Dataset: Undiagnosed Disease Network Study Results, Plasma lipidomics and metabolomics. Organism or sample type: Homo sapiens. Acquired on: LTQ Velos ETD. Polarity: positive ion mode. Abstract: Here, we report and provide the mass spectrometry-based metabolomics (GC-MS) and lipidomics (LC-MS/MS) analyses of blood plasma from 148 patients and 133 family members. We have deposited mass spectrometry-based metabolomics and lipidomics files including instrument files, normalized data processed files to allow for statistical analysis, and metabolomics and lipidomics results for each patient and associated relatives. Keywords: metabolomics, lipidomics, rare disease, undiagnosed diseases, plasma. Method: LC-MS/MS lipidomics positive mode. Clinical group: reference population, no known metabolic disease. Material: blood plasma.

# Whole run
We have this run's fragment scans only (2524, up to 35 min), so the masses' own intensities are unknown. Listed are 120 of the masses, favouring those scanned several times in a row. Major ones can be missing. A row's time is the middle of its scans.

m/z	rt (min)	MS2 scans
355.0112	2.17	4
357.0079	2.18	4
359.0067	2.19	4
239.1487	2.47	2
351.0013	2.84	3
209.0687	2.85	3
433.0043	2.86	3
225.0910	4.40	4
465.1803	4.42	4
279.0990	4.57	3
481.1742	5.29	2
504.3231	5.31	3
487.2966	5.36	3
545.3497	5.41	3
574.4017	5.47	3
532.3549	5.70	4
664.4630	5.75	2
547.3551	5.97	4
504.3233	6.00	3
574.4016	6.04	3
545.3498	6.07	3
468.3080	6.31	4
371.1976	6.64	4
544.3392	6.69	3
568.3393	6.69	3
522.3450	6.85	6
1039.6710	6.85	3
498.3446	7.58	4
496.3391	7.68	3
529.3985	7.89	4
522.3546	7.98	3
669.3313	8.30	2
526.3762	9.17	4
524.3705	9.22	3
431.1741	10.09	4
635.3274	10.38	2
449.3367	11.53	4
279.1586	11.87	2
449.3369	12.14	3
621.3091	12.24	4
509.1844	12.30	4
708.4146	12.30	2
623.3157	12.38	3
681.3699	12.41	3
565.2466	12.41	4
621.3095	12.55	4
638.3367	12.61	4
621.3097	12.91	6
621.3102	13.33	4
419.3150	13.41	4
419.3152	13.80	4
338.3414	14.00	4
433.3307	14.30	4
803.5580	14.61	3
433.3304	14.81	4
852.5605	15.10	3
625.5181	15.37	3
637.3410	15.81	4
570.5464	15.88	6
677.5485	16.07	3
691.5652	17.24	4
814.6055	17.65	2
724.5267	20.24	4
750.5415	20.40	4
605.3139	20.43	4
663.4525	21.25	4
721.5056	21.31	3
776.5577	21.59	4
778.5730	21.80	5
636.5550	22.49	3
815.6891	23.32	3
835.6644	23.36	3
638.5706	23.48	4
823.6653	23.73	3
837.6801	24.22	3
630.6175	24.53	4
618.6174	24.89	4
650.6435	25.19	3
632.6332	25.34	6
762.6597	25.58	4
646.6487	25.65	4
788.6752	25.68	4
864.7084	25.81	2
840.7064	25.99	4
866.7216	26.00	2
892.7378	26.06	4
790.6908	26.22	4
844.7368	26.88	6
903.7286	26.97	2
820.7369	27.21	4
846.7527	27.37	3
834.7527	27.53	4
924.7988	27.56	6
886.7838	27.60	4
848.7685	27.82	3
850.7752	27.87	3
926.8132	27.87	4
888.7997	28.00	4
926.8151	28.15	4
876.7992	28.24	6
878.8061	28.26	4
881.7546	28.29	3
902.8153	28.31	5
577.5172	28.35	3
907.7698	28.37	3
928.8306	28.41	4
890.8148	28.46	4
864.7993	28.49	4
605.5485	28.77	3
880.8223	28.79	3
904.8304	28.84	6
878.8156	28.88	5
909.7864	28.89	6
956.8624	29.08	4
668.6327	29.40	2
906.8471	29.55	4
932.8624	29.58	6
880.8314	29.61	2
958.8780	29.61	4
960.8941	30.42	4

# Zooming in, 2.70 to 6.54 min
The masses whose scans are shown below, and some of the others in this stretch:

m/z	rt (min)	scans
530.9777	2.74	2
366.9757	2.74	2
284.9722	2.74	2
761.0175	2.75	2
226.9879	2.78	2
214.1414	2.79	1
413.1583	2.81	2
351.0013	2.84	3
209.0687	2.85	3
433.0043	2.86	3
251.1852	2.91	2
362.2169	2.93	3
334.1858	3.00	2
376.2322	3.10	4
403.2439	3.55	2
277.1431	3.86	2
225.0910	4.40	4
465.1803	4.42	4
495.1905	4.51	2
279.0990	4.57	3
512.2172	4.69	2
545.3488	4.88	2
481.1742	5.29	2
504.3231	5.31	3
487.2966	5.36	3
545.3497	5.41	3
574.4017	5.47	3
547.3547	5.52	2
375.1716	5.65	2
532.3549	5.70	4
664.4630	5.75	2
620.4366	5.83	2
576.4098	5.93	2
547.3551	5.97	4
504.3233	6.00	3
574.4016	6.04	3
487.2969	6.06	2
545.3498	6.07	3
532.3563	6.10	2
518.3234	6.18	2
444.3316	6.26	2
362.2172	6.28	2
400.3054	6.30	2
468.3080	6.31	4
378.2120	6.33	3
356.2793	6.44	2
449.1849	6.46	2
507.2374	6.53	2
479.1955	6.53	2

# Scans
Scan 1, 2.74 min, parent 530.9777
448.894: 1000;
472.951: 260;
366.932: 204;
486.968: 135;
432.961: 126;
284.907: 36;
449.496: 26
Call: Reads as inorganic or metal-containing ion.

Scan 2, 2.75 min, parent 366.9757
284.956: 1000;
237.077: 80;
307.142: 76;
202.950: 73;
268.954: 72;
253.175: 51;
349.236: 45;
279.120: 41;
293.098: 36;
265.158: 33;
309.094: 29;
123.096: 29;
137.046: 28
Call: Probably not a sample metabolite as such: salt cluster ion, C6H12O10PNa4+. This scan alone may not settle the call.

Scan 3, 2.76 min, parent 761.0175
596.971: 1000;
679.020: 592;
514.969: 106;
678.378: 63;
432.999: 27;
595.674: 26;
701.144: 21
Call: Probably not a sample metabolite as such: salt cluster ion, C18H27O18Na10+. This scan alone may not settle the call.

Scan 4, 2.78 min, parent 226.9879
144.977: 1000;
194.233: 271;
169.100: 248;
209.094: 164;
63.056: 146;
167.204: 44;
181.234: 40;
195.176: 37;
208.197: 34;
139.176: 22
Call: Probably not a sample metabolite as such: salt cluster ion, C4H7O5Na4+. This scan alone may not settle the call.

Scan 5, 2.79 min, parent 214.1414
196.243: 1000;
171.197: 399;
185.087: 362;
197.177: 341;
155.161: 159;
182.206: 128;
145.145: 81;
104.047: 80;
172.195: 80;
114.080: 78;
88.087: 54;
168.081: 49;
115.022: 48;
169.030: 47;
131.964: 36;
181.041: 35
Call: Low-mass fragments fit 145.145 C6H17N4+.

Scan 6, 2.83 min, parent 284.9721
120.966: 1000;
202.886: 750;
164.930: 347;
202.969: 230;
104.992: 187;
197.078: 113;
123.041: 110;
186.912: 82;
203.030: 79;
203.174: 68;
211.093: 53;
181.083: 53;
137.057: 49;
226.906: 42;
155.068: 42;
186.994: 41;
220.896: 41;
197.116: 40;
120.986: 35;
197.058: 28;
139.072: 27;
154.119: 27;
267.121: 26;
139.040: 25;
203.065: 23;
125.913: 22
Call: Reads as inorganic or metal-containing ion.

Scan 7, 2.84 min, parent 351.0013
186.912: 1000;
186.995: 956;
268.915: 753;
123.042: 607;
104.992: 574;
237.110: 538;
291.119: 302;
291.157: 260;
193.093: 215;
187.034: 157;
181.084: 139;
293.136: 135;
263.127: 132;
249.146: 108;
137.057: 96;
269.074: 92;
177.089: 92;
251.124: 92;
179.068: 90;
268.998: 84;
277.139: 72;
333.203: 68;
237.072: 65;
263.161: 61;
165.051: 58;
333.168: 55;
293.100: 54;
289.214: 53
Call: Probably not a sample metabolite as such: salt cluster ion, C8H12O8Na5+. This scan alone may not settle the call.

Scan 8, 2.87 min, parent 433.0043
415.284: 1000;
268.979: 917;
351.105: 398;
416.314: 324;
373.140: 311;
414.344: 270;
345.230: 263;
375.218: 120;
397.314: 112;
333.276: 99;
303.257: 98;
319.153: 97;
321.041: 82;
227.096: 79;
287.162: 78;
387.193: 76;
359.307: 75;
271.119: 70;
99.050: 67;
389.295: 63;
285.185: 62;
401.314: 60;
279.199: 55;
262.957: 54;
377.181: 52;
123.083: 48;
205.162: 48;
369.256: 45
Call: Probably not a sample metabolite as such: salt cluster ion, C10H15O10Na6+. This scan alone may not settle the call.

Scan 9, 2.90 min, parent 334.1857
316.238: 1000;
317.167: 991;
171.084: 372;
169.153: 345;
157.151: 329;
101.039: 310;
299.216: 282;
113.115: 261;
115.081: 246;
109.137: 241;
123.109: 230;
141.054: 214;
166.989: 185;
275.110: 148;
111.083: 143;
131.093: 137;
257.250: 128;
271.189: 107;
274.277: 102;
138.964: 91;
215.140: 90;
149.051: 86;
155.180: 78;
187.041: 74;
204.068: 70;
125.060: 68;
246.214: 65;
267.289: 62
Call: Composition C15H28NO7+; not identified further. This scan alone may not settle the call. Some main peaks are unassigned, so the spectrum may be mixed.

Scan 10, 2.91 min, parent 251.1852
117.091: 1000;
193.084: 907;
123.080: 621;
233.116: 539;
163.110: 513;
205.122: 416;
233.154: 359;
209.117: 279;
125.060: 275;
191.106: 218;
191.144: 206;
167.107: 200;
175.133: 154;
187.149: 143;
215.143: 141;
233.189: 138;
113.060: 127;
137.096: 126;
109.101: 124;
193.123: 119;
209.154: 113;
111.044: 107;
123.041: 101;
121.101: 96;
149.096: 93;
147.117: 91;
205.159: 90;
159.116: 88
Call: Best ion formula, uncertain: C12H27O5+. This spectrum alone may not be enough to confirm it.

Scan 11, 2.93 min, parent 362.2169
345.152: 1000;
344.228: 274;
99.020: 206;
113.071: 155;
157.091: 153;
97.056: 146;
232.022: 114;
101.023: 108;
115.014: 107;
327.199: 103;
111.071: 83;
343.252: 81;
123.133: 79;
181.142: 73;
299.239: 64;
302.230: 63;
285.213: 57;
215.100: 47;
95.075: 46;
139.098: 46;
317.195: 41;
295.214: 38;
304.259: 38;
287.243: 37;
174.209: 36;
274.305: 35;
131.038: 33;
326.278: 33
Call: Composition C17H32NO7+; not identified further. This scan alone may not settle the call. Some main peaks are unassigned, so the spectrum may be mixed.

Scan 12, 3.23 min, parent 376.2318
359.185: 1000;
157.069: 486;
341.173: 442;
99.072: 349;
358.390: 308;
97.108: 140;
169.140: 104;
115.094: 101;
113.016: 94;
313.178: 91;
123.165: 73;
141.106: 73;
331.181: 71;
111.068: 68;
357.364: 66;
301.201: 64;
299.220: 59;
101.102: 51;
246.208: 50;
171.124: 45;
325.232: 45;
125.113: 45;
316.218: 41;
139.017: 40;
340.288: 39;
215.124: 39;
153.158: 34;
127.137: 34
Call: Best ion formula, uncertain: C18H34NO7+. This scan alone may not settle the call. Some main peaks are unassigned, so the spectrum may be mixed.

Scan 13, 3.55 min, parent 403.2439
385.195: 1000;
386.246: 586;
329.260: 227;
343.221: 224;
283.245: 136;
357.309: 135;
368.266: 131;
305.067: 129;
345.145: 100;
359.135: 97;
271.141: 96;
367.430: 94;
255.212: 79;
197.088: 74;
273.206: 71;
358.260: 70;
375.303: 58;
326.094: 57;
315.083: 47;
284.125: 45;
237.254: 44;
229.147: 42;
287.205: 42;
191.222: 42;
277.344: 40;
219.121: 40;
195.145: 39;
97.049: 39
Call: Best ion formula, uncertain: C19H35N2O7+. This ion alone may not settle the call. Some main peaks are unassigned, so the spectrum may be mixed.

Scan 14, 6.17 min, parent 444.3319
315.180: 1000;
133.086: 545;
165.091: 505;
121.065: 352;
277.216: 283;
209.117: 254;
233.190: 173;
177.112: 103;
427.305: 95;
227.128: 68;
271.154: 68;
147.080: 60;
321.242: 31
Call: [M+NH4]+ of C24H42O6, probably CC(C)(C)CC(C)(C)c1ccc(OCCOCCOCCOCCOCCO)cc1. Likely class: Benzene and substituted derivatives.
Fragment ions:
  121.065 = C8H9O+
  147.080 = C10H11O+
  165.091 = C10H13O2+
  209.117 = C12H17O3+
  227.128 = C12H19O4+
  233.190 = C16H25O+
  271.154 = C14H23O5+
  315.180 = C16H27O6+
  427.305 = C24H43O6+ (NH3 lost)
Possible structures for C24H42O6 [M+NH4]+ (probability):
  CC(C)(C)CC(C)(C)c1ccc(OCCOCCOCCOCCOCCO)cc1 0.71
  CCCCCC(C)(C)c1ccc(OCCOCCOCCOCCOCCO)cc1 0.04
  not listed 0.25

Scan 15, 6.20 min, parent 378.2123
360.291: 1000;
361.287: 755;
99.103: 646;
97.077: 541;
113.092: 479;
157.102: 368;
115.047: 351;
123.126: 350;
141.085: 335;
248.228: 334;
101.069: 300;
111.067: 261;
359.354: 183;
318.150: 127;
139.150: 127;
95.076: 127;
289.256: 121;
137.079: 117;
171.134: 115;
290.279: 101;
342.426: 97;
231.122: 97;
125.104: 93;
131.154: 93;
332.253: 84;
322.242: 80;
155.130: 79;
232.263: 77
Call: Low-mass fragments fit 157.102 C12H13+, 131.154 C7H19N2+.

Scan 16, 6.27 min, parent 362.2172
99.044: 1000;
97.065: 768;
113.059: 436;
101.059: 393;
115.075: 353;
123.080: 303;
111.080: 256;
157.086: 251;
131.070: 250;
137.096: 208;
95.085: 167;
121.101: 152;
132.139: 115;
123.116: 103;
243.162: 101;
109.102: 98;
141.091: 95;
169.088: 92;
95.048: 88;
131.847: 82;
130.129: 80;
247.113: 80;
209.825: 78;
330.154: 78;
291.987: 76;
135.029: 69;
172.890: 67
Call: Ion C17H32NO7+, likely [M+NH4]+ of C17H28O7; structure open.
Fragment ions:
  95.048 = C6H7O+
  95.085 = C7H11+
  97.065 = C6H9O+
  99.044 = C5H7O2+
  101.059 = C5H9O2+
  109.102 = C8H13+
  111.080 = C7H11O+
  113.059 = C6H9O2+
  115.075 = C6H11O2+
  121.101 = C9H13+
  123.080 = C8H11O+
  123.116 = C9H15+
  131.070 = C6H11O3+
  135.029 = C4H7O5+
  137.096 = C9H13O+
  141.091 = C8H13O2+
  157.086 = C8H13O3+
  243.162 = C16H21NO+•

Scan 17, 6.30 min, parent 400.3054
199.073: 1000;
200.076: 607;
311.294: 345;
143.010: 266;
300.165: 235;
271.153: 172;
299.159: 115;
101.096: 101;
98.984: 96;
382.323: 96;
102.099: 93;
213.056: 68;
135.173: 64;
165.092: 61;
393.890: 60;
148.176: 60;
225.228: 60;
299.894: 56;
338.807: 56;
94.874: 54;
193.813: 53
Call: Best ion formula, uncertain: C22H42NO5+. This scan alone may not settle the call.

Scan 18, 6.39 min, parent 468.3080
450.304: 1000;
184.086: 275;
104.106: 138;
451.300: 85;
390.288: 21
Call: Composition C22H47NO7P+; not identified further. This scan alone may not settle the call.

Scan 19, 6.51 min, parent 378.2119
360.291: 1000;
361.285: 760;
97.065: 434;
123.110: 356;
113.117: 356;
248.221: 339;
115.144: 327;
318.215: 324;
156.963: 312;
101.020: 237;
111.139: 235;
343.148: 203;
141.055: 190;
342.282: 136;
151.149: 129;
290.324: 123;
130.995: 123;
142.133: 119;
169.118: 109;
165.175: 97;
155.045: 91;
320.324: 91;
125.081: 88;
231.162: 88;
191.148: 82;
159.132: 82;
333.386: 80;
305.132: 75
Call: Low-mass fragments fit 155.045 C6H7N2O3+, 151.149 C11H19+, 141.055 C7H9O3+, 97.065 C6H9O+.

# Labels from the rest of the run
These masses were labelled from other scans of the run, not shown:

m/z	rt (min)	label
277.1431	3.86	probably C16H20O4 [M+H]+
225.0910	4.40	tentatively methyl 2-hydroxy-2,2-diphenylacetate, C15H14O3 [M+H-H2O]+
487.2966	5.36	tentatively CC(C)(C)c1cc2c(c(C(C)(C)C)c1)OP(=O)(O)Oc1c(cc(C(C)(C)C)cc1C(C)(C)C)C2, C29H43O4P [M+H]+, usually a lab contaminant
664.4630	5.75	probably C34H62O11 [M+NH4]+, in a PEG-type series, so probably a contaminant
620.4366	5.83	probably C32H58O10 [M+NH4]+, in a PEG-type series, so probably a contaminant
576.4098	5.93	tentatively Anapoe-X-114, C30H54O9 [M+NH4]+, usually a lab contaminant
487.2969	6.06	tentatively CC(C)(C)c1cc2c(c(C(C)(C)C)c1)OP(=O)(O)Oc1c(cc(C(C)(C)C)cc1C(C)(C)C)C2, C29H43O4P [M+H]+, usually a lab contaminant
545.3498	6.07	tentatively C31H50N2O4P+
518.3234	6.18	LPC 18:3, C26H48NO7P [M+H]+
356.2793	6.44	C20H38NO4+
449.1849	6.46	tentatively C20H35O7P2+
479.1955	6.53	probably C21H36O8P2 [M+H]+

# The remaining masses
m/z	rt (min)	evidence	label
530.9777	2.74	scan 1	probably an inorganic or metal-containing ion
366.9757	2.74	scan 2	probably a salt cluster ion
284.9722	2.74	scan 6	probably an inorganic or metal-containing ion
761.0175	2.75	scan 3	probably a salt cluster ion
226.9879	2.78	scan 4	probably a salt cluster ion
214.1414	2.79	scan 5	unknown
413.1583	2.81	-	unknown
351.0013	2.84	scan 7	probably a salt cluster ion
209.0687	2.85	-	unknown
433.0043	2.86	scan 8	probably a salt cluster ion
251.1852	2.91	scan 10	tentatively C12H27O5+
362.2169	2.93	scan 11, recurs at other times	probably C17H32NO7+ (the spectrum may be mixed) (perhaps background, or a peak's tail)
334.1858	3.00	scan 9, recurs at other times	probably C15H28NO7+ (the spectrum may be mixed) (perhaps background, or a peak's tail)
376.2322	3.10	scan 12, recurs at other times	tentatively C18H34NO7+ (the spectrum may be mixed) (perhaps background, or a peak's tail)
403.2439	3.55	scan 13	tentatively C19H35N2O7+ (the spectrum may be mixed)
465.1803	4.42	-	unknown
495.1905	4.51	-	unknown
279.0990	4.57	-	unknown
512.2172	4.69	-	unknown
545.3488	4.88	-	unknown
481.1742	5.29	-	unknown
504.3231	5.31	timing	probably [M+NH4]+ of the molecule that gives 487.2966 (C29H43O4P), usually a lab contaminant
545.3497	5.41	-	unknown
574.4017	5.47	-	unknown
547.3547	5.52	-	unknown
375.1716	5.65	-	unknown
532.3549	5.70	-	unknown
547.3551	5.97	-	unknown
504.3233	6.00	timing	probably [M+NH4]+ of the molecule that gives 487.2969 (C29H43O4P), usually a lab contaminant
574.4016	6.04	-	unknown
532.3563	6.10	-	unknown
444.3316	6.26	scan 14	likely CC(C)(C)CC(C)(C)c1ccc(OCCOCCOCCOCCOCCO)cc1, C24H42O6 [M+NH4]+, usually a lab contaminant
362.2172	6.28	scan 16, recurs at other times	probably C17H28O7 [M+NH4]+ (perhaps background, or a peak's tail)
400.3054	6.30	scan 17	tentatively C22H42NO5+
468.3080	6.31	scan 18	probably C22H47NO7P+
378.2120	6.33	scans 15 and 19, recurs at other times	unknown (perhaps background, or a peak's tail)
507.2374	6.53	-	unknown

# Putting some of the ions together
- At 5.36 min, 2 masses probably come from one molecule, tentatively CC(C)(C)c1cc2c(c(C(C)(C)C)c1)OP(=O)(O)Oc1c(cc(C(C)(C)C)cc1C(C)(C)C)C2 (C29H43O4P), usually a lab contaminant: 487.2966 [M+H]+ and 504.3231 [M+NH4]+.
- At 6.06 min, 2 masses probably come from one molecule, tentatively CC(C)(C)c1cc2c(c(C(C)(C)C)c1)OP(=O)(O)Oc1c(cc(C(C)(C)C)cc1C(C)(C)C)C2 (C29H43O4P), usually a lab contaminant: 487.2969 [M+H]+ and 504.3233 [M+NH4]+.